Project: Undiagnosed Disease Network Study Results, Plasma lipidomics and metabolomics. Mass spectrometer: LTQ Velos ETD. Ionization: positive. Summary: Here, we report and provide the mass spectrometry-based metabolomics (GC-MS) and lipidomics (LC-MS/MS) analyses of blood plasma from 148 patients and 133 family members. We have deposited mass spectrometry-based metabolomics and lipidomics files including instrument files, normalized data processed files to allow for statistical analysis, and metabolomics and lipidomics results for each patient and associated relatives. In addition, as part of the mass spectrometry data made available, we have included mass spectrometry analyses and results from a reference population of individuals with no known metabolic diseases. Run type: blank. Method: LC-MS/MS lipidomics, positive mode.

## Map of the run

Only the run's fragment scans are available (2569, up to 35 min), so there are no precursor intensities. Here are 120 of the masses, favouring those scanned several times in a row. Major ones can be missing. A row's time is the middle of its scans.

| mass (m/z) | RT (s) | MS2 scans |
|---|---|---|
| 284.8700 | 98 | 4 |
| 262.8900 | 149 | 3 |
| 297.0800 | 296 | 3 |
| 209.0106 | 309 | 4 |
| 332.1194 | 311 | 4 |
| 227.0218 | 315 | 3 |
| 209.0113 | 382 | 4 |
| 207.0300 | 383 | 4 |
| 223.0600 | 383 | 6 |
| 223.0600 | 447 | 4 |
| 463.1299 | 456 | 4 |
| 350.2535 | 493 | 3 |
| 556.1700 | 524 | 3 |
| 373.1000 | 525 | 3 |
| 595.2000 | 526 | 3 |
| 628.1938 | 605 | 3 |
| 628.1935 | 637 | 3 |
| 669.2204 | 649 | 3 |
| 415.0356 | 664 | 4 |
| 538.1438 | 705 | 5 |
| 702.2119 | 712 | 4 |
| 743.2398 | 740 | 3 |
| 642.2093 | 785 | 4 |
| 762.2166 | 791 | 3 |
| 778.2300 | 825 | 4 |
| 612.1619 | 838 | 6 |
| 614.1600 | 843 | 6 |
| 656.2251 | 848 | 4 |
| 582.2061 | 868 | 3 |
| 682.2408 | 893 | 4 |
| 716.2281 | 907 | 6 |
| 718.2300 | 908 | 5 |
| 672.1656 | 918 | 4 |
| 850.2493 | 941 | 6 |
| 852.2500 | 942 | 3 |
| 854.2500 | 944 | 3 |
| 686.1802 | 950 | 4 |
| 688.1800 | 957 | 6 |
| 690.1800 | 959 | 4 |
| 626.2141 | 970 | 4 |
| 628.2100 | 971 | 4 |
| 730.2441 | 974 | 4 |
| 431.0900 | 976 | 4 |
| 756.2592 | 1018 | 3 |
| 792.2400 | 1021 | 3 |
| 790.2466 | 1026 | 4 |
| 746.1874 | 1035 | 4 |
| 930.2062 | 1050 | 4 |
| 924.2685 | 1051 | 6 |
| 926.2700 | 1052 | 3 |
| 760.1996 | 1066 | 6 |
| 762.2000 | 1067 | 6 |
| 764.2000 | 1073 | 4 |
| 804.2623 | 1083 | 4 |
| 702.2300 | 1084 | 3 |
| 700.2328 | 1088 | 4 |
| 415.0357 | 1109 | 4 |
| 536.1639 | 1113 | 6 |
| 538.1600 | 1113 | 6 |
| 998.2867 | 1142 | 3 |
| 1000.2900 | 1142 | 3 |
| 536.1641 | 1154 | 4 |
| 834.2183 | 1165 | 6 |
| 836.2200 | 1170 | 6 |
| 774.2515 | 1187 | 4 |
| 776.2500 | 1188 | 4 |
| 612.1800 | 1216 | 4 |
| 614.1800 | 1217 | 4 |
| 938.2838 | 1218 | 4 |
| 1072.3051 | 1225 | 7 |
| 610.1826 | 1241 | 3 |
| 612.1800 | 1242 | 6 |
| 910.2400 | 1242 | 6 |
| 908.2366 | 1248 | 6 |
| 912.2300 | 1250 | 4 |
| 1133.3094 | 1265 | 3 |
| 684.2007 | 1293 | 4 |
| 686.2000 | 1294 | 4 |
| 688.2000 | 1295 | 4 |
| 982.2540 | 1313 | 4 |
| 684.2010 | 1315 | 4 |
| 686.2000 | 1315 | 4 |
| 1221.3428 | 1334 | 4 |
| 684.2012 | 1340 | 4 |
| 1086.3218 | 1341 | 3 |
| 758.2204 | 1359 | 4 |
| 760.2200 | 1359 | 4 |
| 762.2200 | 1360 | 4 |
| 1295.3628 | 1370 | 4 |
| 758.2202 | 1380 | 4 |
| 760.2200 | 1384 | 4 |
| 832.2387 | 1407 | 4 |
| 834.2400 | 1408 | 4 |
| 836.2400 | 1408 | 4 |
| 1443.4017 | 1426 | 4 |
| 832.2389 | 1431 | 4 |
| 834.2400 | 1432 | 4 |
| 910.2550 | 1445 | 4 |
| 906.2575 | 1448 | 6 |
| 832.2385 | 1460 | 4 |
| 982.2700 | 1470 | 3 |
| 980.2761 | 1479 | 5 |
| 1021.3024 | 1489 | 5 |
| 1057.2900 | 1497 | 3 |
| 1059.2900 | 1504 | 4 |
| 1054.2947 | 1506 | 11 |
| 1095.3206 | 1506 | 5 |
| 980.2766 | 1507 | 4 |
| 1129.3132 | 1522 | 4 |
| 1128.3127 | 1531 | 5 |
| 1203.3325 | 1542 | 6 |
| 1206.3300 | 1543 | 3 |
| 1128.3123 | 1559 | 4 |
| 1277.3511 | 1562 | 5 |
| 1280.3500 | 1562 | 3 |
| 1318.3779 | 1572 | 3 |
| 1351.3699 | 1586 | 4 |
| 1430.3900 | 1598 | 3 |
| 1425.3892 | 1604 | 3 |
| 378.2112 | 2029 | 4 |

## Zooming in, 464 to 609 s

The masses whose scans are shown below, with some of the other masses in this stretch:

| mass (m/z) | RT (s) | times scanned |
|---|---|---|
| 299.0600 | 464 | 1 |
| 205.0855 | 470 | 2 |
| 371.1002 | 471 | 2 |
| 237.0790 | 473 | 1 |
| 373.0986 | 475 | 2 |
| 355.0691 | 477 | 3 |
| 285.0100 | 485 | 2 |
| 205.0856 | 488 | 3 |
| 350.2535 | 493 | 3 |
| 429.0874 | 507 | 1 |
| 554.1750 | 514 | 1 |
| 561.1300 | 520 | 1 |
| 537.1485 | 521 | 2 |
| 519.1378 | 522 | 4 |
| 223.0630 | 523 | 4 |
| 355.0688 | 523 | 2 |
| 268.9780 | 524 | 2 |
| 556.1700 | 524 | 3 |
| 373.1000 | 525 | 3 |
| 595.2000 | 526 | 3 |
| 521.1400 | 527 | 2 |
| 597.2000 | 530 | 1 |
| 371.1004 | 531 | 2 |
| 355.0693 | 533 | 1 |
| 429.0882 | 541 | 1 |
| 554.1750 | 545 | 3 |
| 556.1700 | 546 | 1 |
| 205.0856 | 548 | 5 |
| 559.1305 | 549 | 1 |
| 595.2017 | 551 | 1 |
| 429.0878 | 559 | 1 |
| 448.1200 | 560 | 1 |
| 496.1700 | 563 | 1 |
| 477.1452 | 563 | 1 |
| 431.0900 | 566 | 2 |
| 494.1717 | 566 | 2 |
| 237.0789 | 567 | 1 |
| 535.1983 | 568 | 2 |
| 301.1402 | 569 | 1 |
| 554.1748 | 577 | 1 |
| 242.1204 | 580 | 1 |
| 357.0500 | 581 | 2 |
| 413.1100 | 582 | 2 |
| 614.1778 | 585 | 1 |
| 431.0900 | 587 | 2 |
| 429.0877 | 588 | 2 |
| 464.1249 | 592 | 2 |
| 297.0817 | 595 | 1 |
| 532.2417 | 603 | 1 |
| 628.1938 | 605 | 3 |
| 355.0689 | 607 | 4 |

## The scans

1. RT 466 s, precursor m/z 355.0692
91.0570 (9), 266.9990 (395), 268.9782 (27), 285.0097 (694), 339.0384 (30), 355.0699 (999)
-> Reads as siloxane background ion.

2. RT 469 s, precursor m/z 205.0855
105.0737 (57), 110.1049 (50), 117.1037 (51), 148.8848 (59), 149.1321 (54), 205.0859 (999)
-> Best ion formula, uncertain: C12H13O3+. This scan alone may not settle the call.

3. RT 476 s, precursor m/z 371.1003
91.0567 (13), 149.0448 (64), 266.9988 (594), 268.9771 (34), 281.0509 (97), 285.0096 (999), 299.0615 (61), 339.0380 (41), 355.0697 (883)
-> Reads as siloxane background ion. This scan alone may not settle the call.

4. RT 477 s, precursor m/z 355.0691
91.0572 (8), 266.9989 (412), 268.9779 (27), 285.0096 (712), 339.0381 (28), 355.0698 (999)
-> Reads as siloxane background ion.

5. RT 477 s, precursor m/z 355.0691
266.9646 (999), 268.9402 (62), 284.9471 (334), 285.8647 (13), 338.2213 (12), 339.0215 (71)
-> Reads as siloxane background ion. This scan alone may not settle the call.

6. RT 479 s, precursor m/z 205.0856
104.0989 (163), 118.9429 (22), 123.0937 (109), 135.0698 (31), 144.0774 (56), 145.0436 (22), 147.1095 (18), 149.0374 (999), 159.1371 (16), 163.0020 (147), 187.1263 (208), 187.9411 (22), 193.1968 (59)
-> Best ion formula, uncertain: C12H13O3+.

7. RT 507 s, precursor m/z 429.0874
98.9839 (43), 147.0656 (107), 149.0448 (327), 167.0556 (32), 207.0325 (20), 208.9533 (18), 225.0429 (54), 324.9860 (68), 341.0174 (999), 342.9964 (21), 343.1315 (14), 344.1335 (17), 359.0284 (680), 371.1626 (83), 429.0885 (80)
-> Reads as siloxane background ion.

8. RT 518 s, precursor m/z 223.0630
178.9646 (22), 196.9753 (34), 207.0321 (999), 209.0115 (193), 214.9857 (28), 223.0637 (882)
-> Best ion formula, uncertain: C11H12ClN2O+.
Peaks:
  207.0321 C10H8ClN2O+ (CH4 lost)
  223.0637 C11H12ClN2O+ (precursor)

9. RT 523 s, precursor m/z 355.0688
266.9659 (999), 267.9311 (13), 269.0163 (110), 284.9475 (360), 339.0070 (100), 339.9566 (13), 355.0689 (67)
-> Reads as inorganic or metal-containing ion.

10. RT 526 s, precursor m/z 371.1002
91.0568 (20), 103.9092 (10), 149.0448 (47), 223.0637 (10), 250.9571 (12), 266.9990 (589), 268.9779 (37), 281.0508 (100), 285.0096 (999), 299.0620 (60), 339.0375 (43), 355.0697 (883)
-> Reads as siloxane background ion. This scan alone may not settle the call.

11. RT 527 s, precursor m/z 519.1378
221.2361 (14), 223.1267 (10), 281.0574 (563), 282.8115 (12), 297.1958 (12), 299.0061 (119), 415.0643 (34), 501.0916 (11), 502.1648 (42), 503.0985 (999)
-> Reads as siloxane background ion. This scan alone may not settle the call.

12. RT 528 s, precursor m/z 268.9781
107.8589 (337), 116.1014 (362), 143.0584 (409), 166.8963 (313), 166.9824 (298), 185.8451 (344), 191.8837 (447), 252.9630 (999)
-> Reads as inorganic or metal-containing ion. This scan alone may not settle the call.

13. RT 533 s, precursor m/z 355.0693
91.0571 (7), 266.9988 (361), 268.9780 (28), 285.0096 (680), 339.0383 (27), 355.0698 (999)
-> Reads as siloxane background ion.

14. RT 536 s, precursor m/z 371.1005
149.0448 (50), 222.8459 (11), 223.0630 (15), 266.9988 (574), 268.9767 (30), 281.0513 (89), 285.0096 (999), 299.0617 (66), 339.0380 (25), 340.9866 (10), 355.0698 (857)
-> Reads as siloxane background ion. This scan alone may not settle the call.

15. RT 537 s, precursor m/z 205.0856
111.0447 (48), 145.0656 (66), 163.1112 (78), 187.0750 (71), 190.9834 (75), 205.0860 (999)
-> C12H13O3+; most likely C12H12O3 as [M+H]+. No structure assigned.
Structure candidates for C12H12O3 [M+H]+, most likely first:
  4a-hydroxy-1,3,4,9b-tetrahydrodibenzofuran-2-one, O=C1CCC2(O)Oc3ccccc3C2C1 (0.09)
  3-(3-oxo-1,2-dihydroinden-5-yl)propanoic acid, O=C(O)CCc1ccc2c(c1)C(=O)CC2 (0.04)
  4-[5-(hydroxymethyl)-2-methoxyphenyl]but-3-yn-2-one, COc1ccc(CO)cc1C#CC(C)=O (0.03)
  something else (0.84)
Peaks:
  111.0447 C6H7O2+ (C6H6O lost)
  145.0656 C10H9O+ (C2H4O2 lost)
  187.0750 C12H11O2+ (H2O lost)
  205.0860 C12H13O3+ (precursor)

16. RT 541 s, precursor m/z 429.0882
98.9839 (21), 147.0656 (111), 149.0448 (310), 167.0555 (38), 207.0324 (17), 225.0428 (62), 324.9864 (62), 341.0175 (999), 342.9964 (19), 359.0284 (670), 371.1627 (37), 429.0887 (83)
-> Reads as siloxane background ion.

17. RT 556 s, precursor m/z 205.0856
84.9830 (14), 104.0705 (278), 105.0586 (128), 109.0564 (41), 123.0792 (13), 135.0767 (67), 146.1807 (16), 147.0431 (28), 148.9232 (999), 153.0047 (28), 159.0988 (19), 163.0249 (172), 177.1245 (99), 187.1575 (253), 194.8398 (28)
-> Best ion formula, uncertain: C12H13O3+. This scan alone may not settle the call. Some main peaks are unassigned, so the spectrum may be mixed.

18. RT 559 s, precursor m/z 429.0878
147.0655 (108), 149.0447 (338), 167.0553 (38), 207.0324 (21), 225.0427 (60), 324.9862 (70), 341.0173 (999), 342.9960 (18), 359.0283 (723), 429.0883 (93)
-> Reads as siloxane background ion.

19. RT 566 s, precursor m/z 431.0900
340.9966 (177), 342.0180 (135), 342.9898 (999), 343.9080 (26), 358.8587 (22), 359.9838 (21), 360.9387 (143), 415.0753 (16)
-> Reads as inorganic or metal-containing ion. This scan alone may not settle the call.

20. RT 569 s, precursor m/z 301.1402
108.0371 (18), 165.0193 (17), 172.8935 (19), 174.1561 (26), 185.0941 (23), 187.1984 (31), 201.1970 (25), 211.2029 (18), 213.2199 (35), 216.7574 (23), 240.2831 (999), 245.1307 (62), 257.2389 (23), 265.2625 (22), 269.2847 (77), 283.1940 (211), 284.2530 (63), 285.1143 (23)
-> Best ion formula, uncertain: C16H22NaO4+. This scan alone may not settle the call.

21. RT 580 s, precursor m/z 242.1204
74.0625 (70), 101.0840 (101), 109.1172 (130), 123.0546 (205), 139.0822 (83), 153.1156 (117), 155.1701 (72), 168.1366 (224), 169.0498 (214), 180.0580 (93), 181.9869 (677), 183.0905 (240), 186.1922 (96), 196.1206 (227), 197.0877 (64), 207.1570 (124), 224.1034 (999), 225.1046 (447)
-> Best ion formula, uncertain: C12H20NO2S+. This scan alone may not settle the call. Some main peaks are unassigned, so the spectrum may be mixed.

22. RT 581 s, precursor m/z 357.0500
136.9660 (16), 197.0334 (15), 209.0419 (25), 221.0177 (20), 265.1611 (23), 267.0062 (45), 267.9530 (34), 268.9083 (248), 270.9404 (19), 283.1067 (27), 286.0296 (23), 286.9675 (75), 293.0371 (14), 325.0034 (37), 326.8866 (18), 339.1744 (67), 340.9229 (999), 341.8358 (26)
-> Reads as siloxane background ion. This scan alone may not settle the call.

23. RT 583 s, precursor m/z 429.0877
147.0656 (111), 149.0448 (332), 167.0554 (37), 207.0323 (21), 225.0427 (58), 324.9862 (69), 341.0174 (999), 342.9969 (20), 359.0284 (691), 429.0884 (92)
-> Reads as siloxane background ion.

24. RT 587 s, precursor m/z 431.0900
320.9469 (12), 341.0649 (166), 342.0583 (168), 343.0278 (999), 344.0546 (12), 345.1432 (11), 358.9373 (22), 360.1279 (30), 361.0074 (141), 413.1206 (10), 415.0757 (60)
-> Reads as inorganic or metal-containing ion. This scan alone may not settle the call.

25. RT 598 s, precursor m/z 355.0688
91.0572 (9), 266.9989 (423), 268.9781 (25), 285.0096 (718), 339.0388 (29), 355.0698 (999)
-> Reads as siloxane background ion.

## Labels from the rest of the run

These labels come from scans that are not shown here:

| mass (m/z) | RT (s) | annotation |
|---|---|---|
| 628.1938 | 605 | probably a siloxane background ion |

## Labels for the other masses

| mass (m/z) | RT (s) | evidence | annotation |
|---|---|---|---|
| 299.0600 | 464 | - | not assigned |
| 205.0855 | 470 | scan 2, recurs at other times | tentatively C12H13O3+ (perhaps background, or a peak's tail) |
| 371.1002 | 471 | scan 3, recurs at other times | probably a siloxane background ion (perhaps background, or a peak's tail) |
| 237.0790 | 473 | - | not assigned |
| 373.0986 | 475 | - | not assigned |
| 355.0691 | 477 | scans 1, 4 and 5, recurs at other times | probably a siloxane background ion (perhaps background, or a peak's tail) |
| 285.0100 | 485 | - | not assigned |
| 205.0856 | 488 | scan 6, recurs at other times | tentatively C12H13O3+ (perhaps background, or a peak's tail) |
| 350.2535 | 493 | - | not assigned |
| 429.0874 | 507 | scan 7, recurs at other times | probably a siloxane background ion (perhaps background, or a peak's tail) |
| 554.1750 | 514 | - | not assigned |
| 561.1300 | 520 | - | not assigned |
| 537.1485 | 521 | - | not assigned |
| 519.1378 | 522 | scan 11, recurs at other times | probably a siloxane background ion (perhaps background, or a peak's tail) |
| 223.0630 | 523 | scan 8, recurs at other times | tentatively C11H12ClN2O+ (perhaps background, or a peak's tail) |
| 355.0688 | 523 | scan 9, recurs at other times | probably an inorganic or metal-containing ion (perhaps background, or a peak's tail) |
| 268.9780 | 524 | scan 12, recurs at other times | probably an inorganic or metal-containing ion (perhaps background, or a peak's tail) |
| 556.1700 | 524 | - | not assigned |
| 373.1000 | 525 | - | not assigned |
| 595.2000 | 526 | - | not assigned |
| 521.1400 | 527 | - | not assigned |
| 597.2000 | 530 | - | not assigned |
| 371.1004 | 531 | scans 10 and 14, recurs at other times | probably a siloxane background ion (perhaps background, or a peak's tail) |
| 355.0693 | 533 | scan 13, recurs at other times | probably a siloxane background ion (perhaps background, or a peak's tail) |
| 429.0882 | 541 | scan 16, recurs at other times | probably a siloxane background ion (perhaps background, or a peak's tail) |
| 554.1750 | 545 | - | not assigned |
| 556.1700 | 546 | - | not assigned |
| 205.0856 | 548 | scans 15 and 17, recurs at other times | probably C12H12O3 [M+H]+ (perhaps background, or a peak's tail) |
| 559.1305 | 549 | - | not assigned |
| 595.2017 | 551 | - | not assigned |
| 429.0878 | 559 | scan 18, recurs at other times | probably a siloxane background ion (perhaps background, or a peak's tail) |
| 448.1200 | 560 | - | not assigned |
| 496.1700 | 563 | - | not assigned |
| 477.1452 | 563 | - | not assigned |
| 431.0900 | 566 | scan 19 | probably an inorganic or metal-containing ion |
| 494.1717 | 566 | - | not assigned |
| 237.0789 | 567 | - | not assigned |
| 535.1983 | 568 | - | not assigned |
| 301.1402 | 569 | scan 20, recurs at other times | tentatively C16H22NaO4+ (perhaps background, or a peak's tail) |
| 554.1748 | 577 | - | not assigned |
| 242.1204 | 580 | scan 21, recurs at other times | tentatively C12H20NO2S+ (the spectrum may be mixed) (perhaps background, or a peak's tail) |
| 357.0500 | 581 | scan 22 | probably a siloxane background ion |
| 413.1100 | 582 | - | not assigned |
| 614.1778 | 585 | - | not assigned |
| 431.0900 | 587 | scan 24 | probably an inorganic or metal-containing ion |
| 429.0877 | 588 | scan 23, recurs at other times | probably a siloxane background ion (perhaps background, or a peak's tail) |
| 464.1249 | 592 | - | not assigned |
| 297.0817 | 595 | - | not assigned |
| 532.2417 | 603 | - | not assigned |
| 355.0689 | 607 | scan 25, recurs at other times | probably a siloxane background ion (perhaps background, or a peak's tail) |